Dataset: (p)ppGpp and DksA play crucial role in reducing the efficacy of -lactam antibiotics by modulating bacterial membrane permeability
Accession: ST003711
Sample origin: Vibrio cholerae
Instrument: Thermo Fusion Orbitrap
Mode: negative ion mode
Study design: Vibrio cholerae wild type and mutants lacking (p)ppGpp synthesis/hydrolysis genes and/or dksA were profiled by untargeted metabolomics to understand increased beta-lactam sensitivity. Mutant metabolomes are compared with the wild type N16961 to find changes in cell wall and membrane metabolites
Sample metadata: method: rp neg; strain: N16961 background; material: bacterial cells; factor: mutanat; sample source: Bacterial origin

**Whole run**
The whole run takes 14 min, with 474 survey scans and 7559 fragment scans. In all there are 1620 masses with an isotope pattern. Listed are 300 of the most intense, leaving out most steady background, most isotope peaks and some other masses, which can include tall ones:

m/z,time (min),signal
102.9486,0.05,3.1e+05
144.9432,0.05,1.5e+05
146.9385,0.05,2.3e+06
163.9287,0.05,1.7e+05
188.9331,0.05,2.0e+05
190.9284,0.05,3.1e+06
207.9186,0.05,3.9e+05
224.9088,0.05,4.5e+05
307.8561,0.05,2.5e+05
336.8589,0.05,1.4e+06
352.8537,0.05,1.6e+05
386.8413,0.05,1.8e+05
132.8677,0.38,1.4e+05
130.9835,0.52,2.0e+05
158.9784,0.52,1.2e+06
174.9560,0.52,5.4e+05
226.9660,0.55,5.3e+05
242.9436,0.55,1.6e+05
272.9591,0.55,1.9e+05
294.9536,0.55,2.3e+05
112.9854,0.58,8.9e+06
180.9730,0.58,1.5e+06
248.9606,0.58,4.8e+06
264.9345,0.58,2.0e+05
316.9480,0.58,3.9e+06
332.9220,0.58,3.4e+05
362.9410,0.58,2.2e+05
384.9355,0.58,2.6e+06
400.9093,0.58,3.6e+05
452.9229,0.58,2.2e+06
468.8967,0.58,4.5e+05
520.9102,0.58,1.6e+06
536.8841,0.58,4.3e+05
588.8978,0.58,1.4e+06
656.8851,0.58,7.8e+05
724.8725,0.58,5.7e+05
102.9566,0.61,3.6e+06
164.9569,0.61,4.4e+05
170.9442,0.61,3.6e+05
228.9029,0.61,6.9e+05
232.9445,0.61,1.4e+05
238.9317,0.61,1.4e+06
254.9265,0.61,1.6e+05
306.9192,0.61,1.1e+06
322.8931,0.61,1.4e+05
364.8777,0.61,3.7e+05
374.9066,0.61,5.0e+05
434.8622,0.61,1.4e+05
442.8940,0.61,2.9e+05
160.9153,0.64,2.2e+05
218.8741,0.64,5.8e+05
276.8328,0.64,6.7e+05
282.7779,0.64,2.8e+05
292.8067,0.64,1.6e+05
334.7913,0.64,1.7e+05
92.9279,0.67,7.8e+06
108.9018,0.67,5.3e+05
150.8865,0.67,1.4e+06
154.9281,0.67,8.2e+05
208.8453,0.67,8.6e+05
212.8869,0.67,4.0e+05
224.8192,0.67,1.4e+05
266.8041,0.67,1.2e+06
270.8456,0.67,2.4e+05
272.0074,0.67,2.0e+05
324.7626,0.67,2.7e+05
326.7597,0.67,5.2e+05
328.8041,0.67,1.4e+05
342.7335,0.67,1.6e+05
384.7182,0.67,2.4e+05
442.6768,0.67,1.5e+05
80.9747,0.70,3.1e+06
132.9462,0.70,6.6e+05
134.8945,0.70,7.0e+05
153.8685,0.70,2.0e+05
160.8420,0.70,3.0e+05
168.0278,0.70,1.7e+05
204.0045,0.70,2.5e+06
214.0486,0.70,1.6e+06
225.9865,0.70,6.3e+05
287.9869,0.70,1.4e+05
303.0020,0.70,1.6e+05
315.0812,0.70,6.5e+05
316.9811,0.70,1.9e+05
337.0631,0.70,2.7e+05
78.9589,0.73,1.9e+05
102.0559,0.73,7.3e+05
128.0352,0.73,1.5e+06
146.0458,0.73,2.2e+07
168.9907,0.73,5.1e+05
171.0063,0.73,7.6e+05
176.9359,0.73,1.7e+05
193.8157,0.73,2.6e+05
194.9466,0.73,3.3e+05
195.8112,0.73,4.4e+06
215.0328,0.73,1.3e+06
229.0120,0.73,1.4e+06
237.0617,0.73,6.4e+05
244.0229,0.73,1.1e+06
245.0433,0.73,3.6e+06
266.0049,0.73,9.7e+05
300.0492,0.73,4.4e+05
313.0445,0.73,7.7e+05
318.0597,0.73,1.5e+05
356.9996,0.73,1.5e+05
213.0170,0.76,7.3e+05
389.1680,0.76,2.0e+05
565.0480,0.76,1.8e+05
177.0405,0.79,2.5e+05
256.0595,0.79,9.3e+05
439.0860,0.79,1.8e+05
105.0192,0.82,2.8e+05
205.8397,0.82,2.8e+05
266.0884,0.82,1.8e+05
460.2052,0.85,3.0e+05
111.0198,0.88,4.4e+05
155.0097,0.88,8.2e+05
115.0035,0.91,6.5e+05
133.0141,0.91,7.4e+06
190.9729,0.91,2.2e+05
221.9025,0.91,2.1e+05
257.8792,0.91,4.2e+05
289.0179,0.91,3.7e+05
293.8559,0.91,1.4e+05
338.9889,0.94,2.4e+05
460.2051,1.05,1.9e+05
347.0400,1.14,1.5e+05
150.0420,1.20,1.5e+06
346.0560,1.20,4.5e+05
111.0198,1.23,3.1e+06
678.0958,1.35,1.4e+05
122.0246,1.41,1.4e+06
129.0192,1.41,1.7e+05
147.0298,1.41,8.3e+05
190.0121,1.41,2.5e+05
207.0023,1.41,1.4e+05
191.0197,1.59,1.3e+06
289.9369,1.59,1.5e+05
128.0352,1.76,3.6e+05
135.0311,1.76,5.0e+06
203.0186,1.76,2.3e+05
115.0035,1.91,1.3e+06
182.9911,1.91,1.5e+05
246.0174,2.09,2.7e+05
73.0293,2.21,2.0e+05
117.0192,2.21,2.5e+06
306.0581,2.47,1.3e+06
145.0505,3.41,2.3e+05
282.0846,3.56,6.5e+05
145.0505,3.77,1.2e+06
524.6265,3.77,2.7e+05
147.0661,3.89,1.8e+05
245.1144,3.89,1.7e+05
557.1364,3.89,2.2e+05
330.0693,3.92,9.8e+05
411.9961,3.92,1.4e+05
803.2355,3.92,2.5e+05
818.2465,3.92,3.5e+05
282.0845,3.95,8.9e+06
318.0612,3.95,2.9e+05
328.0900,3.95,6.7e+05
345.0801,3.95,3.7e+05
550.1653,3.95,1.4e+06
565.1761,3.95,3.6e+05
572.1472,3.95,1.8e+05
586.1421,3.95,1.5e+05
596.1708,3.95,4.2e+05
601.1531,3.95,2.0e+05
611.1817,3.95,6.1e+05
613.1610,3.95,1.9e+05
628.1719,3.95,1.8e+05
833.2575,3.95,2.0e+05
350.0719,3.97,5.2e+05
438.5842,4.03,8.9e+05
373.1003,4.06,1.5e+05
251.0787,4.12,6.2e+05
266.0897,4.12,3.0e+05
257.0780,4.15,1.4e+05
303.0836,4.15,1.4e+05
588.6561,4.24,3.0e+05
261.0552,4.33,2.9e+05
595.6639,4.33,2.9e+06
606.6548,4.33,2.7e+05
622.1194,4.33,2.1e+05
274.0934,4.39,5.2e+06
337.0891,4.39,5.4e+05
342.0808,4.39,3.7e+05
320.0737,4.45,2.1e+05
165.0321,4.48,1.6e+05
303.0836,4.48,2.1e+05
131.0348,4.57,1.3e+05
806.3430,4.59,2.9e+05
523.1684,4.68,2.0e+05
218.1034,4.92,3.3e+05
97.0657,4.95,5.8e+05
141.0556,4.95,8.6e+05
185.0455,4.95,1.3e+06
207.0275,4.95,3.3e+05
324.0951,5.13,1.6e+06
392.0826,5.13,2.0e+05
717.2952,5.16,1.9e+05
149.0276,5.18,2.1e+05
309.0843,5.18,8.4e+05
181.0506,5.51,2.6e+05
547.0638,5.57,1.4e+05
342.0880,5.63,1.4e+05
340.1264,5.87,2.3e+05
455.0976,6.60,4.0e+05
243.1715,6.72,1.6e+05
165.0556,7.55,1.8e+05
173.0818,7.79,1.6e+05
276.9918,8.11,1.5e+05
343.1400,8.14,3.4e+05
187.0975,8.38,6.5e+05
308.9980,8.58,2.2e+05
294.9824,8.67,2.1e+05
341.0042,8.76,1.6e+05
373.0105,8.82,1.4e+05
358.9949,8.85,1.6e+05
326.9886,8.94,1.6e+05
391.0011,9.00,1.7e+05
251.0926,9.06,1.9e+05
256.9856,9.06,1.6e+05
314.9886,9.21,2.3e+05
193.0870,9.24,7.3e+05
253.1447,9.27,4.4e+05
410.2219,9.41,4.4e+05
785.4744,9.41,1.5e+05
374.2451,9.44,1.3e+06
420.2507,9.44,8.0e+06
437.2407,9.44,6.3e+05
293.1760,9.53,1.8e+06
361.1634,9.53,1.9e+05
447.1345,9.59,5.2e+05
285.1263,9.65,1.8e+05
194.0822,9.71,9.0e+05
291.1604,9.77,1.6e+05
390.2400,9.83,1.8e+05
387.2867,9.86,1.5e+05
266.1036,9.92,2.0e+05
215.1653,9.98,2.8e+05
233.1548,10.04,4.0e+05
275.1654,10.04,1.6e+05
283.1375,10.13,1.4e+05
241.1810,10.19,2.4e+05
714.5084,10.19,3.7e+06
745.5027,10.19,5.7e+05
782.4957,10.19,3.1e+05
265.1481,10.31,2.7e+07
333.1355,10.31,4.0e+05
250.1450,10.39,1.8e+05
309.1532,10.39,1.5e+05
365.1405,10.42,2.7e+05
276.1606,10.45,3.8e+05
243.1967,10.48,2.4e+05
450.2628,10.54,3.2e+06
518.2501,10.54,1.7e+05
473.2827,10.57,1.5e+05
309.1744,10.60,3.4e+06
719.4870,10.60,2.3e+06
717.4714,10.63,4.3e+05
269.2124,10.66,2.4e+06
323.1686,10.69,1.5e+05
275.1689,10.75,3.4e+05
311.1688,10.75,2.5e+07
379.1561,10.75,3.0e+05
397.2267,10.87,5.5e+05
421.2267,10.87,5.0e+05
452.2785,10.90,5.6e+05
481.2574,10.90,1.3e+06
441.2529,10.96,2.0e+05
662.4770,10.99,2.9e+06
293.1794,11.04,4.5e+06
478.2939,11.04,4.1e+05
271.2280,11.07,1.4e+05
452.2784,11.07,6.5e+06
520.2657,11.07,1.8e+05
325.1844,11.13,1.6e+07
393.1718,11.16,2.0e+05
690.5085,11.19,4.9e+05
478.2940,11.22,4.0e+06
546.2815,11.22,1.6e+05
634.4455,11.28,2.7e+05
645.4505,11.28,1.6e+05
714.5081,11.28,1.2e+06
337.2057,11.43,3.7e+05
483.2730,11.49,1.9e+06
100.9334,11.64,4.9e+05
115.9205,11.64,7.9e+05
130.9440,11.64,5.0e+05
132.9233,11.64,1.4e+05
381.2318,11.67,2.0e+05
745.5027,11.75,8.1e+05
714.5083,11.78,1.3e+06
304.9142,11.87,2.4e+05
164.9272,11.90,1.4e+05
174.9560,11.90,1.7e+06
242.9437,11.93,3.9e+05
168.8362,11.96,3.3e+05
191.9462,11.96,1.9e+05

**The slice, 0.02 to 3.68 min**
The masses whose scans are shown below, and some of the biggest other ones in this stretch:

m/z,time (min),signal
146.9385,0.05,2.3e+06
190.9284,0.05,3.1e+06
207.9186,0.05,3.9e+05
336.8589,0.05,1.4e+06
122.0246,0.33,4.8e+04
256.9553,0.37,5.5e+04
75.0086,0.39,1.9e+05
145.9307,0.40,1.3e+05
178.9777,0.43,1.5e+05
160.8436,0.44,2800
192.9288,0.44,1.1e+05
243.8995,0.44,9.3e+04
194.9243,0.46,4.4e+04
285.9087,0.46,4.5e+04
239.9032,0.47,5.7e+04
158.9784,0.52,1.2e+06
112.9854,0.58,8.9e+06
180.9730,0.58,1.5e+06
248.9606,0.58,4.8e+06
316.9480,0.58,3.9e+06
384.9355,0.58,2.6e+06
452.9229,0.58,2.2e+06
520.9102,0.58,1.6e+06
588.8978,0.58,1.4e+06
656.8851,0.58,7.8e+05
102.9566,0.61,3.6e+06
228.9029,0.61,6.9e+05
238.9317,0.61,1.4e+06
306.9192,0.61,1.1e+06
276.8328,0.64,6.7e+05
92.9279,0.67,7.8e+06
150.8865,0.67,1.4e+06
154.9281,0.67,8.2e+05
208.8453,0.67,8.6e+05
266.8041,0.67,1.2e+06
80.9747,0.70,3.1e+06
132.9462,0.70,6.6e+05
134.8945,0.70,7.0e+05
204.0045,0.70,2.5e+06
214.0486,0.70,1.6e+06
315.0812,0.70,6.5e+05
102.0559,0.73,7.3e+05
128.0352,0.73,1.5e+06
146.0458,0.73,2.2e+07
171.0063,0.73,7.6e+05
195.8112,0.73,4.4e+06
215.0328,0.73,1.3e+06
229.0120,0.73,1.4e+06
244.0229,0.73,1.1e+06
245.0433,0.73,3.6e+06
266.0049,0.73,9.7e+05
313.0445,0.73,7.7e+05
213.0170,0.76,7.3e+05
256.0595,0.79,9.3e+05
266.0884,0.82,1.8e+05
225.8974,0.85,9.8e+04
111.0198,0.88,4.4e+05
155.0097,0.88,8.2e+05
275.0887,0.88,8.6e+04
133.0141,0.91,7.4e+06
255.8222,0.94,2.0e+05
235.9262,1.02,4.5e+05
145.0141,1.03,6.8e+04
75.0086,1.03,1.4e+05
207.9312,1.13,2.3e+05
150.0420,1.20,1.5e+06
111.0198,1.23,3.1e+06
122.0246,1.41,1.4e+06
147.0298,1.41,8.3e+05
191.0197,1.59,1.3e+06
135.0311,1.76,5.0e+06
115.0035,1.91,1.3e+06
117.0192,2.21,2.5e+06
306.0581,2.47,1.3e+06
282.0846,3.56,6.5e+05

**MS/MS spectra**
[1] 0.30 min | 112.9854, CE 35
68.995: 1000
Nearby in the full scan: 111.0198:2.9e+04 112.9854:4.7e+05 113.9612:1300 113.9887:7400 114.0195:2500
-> Likely Trifluoroacetic acid, O=C(O)C(F)(F)F (C2HF3O2, [M-H]-). This scan alone may not settle the call.
Structure candidates for C2HF3O2 [M-H]-, most likely first:
- Trifluoroacetic acid, O=C(O)C(F)(F)F: 76%
- not listed: 24%
Peak assignments:
- 68.995 CF3- loss of CO2

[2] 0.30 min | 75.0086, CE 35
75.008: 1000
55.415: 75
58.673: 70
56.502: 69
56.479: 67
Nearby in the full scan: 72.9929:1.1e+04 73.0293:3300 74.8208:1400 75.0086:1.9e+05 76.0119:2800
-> Composition C2H3O3-; not identified further. This scan alone may not settle the call.

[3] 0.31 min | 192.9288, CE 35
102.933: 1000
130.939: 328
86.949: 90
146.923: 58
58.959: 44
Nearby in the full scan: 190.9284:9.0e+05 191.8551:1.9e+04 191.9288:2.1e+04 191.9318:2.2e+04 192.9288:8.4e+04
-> Likely inorganic or metal-containing ion.

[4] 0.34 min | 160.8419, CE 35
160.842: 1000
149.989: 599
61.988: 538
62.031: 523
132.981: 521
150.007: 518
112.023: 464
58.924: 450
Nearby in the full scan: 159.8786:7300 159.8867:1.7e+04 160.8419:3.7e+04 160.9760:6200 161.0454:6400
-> Likely inorganic or metal-containing ion. This scan alone may not settle the call.

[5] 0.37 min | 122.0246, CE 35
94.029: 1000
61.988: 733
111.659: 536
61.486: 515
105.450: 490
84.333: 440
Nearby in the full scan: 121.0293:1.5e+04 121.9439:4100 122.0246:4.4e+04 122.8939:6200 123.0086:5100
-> Ion formula probably C6H4NO2-. Some main peaks are unassigned, so the spectrum may be mixed.

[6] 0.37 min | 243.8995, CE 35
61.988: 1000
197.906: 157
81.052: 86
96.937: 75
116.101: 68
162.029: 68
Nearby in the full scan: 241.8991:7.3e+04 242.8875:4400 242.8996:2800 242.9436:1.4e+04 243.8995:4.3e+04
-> Likely inorganic or metal-containing ion. This scan alone may not settle the call.

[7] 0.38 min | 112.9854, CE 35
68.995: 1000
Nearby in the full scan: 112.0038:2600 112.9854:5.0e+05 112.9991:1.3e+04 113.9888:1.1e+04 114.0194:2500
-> [M-H]- of C2HF3O2; best candidate, uncertain: Trifluoroacetic acid, O=C(O)C(F)(F)F.
Structure candidates for C2HF3O2 [M-H]-, most likely first:
- Trifluoroacetic acid, O=C(O)C(F)(F)F: 51%
- not listed: 49%
Peak assignments:
- 68.995 CF3- loss of CO2

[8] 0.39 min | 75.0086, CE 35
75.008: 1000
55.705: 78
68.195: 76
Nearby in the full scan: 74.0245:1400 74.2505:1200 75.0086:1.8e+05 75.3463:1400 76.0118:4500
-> Composition C2H3O3-; not identified further. This scan alone may not settle the call.

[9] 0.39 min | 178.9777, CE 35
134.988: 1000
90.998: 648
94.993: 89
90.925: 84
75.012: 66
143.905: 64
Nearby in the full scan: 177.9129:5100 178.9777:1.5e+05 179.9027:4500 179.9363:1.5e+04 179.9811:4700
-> Likely inorganic or metal-containing ion. This scan alone may not settle the call.

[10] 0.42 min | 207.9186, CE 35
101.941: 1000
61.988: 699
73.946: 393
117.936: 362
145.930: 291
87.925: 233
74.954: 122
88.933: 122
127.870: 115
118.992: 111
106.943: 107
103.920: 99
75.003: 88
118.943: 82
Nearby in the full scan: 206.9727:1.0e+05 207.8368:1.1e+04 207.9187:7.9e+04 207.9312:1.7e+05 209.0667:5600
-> Likely inorganic or metal-containing ion. The spectrum may be mixed.

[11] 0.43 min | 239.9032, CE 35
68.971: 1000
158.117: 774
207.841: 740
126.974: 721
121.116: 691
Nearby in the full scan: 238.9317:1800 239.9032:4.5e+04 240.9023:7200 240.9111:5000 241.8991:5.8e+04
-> Likely inorganic or metal-containing ion.

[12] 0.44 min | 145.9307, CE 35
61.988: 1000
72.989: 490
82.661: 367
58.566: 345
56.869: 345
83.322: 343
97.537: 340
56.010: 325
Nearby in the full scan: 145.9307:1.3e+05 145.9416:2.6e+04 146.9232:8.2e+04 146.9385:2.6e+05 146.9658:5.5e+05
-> Likely inorganic or metal-containing ion. This scan alone may not settle the call.

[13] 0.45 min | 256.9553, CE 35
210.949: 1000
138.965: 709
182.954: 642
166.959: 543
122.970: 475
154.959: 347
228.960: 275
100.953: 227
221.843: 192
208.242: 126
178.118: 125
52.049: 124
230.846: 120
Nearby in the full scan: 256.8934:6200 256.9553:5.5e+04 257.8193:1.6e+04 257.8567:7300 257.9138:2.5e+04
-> Likely inorganic or metal-containing ion.

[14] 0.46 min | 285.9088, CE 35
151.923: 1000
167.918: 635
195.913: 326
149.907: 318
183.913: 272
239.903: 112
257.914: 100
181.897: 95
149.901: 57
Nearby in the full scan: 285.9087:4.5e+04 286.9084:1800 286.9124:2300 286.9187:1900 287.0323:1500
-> Likely inorganic or metal-containing ion.

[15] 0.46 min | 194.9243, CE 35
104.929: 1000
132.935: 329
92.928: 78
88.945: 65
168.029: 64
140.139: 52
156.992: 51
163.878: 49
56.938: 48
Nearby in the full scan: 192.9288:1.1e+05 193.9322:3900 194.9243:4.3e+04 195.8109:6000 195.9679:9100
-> Likely inorganic or metal-containing ion.

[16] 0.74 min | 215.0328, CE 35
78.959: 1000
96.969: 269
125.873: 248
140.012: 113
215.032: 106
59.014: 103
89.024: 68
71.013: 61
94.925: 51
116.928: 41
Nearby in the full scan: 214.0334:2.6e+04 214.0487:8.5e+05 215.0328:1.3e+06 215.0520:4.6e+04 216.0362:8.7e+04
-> C5H12O7P-; most likely C5H13O7P as [M-H]-. No structure assigned.
Peak assignments:
- 59.014 C2H3O2-
- 71.013 C3H3O2-
- 78.959 O3P-
- 89.024 C3H5O3-
- 96.969 H2O4P-
- 215.032 C5H12O7P- (precursor)

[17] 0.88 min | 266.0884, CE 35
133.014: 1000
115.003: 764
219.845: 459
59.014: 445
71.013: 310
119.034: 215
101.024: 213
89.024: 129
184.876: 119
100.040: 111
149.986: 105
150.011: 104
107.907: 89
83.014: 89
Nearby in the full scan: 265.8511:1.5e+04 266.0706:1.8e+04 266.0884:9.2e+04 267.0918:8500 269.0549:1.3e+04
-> Composition C9H16NO8-; not identified further. Class: Organooxygen compounds.
Peak assignments:
- 59.014 C2H3O2-
- 71.013 C3H3O2-
- 83.014 C4H3O2-
- 89.024 C3H5O3-
- 100.040 C4H6NO2-
- 101.024 C4H5O3-
- 115.003 C4H3O4-
- 119.034 C4H7O4-
- 133.014 C4H5O5-

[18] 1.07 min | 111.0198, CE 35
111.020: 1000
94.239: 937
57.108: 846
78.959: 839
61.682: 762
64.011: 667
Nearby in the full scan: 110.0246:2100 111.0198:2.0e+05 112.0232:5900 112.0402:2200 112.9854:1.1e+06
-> Composition C4H3N2O2-; not identified further. May be an in-source fragment. Some main peaks are unassigned, so the spectrum may be mixed.

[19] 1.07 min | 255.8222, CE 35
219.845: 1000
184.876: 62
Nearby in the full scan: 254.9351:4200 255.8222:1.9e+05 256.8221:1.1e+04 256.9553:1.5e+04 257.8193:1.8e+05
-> Likely inorganic or metal-containing ion.

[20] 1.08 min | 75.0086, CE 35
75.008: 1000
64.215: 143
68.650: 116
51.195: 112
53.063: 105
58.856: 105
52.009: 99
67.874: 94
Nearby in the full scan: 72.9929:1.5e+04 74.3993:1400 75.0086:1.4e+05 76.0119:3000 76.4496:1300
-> Composition C2H3O3-; not identified further. This scan alone may not settle the call.

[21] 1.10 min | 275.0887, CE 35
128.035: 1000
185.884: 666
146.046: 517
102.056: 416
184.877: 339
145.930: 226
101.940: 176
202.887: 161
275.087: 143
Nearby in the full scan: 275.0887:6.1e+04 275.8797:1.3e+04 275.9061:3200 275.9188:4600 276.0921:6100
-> [M-H]- of C10H16N2O7; best candidate, uncertain: .gamma.-Glutamyl-L-glutamic Acid, NC(CCC(=O)NC(CCC(=O)O)C(=O)O)C(=O)O. Class: Carboxylic acids and derivatives.
Structure candidates for C10H16N2O7 [M-H]-, most likely first:
- .gamma.-Glutamyl-L-glutamic Acid, NC(CCC(=O)NC(CCC(=O)O)C(=O)O)C(=O)O: 67%
- Glu-glu, NC(CCC(=O)O)C(=O)NC(CCC(=O)O)C(=O)O: 24%
- not listed: 9%
Peak assignments:
- 102.056 C4H8NO2-
- 128.035 C5H6NO3-
- 146.046 C5H8NO4-
- 275.087 C10H15N2O7- (precursor)

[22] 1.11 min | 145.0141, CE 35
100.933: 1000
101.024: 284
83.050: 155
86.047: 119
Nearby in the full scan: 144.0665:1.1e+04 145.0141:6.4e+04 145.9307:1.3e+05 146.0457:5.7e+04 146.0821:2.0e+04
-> Ion formula probably C5H5O5-. This scan alone may not settle the call. Some main peaks are unassigned, so the spectrum may be mixed.

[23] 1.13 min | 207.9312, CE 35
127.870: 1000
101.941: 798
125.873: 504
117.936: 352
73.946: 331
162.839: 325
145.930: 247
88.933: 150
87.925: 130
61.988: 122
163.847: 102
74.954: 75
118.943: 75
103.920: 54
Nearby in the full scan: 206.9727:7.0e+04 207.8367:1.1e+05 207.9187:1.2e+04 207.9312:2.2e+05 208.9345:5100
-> Likely inorganic or metal-containing ion.

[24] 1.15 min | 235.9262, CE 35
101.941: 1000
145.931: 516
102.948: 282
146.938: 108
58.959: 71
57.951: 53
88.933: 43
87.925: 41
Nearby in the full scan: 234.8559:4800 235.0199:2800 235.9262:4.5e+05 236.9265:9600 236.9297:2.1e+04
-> Likely inorganic or metal-containing ion.

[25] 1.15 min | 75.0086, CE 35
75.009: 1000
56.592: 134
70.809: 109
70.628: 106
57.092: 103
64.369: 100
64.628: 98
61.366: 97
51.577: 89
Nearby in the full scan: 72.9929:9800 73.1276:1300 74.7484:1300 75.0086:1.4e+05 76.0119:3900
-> Composition C2H3O3-; not identified further. This scan alone may not settle the call.

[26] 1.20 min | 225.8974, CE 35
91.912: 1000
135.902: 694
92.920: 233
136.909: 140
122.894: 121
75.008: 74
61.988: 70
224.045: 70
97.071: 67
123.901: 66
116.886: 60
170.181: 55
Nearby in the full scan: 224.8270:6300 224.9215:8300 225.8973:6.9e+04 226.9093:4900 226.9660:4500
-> Likely inorganic or metal-containing ion.

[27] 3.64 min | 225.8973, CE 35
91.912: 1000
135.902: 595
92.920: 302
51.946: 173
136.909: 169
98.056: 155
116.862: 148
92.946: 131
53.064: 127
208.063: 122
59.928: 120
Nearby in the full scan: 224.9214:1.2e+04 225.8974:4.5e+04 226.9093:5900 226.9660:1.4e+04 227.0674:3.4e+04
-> Likely inorganic or metal-containing ion.

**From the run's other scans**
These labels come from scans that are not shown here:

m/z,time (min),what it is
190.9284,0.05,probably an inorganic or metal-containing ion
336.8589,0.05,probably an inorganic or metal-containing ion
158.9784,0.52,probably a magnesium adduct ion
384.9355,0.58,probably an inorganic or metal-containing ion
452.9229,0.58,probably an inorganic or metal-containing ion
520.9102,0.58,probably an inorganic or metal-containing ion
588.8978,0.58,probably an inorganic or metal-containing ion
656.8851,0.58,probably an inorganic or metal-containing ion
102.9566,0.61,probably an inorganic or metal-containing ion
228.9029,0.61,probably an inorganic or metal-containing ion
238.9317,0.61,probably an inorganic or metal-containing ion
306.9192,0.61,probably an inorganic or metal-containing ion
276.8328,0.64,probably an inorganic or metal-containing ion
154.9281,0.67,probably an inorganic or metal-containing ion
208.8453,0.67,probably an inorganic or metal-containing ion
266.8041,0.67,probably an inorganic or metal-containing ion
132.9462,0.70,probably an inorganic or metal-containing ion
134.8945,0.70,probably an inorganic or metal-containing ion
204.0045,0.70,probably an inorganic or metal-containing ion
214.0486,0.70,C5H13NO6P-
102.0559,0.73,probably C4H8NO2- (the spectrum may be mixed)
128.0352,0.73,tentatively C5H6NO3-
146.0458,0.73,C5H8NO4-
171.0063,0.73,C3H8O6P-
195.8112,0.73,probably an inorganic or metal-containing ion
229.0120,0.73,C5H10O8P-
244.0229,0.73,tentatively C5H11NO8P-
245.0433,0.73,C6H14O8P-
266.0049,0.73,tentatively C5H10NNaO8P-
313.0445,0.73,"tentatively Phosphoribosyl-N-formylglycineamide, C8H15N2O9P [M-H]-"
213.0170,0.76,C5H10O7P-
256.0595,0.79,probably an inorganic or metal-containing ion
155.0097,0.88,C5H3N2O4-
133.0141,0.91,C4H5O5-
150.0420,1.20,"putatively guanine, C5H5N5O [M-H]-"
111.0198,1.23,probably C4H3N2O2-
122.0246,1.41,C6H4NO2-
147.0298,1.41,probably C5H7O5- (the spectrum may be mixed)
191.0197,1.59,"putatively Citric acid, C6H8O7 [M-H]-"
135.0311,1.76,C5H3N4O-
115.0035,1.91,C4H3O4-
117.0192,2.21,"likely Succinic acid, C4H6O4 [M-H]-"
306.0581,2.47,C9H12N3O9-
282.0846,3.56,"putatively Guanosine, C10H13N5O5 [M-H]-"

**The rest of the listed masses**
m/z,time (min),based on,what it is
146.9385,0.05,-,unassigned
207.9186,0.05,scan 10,probably an inorganic or metal-containing ion
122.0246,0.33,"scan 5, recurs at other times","tentatively C6H4NO2- (the spectrum may be mixed) (perhaps background, or a peak's tail)"
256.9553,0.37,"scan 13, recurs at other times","probably an inorganic or metal-containing ion (perhaps background, or a peak's tail)"
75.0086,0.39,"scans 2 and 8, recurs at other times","probably C2H3O3- (perhaps background, or a peak's tail)"
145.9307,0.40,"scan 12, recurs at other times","probably an inorganic or metal-containing ion (perhaps background, or a peak's tail)"
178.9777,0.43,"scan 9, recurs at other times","probably an inorganic or metal-containing ion (perhaps background, or a peak's tail)"
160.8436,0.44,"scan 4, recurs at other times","probably an inorganic or metal-containing ion (perhaps background, or a peak's tail)"
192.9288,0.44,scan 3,probably an inorganic or metal-containing ion
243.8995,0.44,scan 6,probably an inorganic or metal-containing ion
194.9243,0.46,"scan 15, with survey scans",probably an isotope peak of 192.9288
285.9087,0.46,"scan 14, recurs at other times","probably an inorganic or metal-containing ion (perhaps background, or a peak's tail)"
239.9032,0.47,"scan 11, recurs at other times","probably an inorganic or metal-containing ion (perhaps background, or a peak's tail)"
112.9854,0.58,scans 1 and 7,"likely Trifluoroacetic acid, C2HF3O2 [M-H]-, usually a lab contaminant"
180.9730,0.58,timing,"probably [M-H+HCOONa]- of the molecule that gives 112.9854 (likely Trifluoroacetic acid), usually a lab contaminant"
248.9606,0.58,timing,"probably [2M+Na-2H]- of the molecule that gives 112.9854 (likely Trifluoroacetic acid), usually a lab contaminant"
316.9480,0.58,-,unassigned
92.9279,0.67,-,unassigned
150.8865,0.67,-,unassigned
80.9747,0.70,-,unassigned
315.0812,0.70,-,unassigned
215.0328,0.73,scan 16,probably C5H13O7P [M-H]-
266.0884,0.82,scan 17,C9H16NO8-
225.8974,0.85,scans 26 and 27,probably an inorganic or metal-containing ion
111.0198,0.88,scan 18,probably C4H3N2O2- (the spectrum may be mixed)
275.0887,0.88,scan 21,"tentatively .gamma.-Glutamyl-L-glutamic Acid, C10H16N2O7 [M-H]-"
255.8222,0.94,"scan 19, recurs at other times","probably an inorganic or metal-containing ion (perhaps background, or a peak's tail)"
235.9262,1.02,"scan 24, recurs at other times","probably an inorganic or metal-containing ion (perhaps background, or a peak's tail)"
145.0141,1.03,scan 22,tentatively C5H5O5- (the spectrum may be mixed)
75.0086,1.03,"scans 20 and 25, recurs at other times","probably C2H3O3- (perhaps background, or a peak's tail)"
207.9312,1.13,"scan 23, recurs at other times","probably an inorganic or metal-containing ion (perhaps background, or a peak's tail)"

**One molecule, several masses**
- At 0.58 min, 3 masses probably come from one molecule, likely Trifluoroacetic acid (C2HF3O2), usually a lab contaminant: 112.9854 [M-H]-, 180.9730 [M-H+HCOONa]- and 248.9606 [2M+Na-2H]-.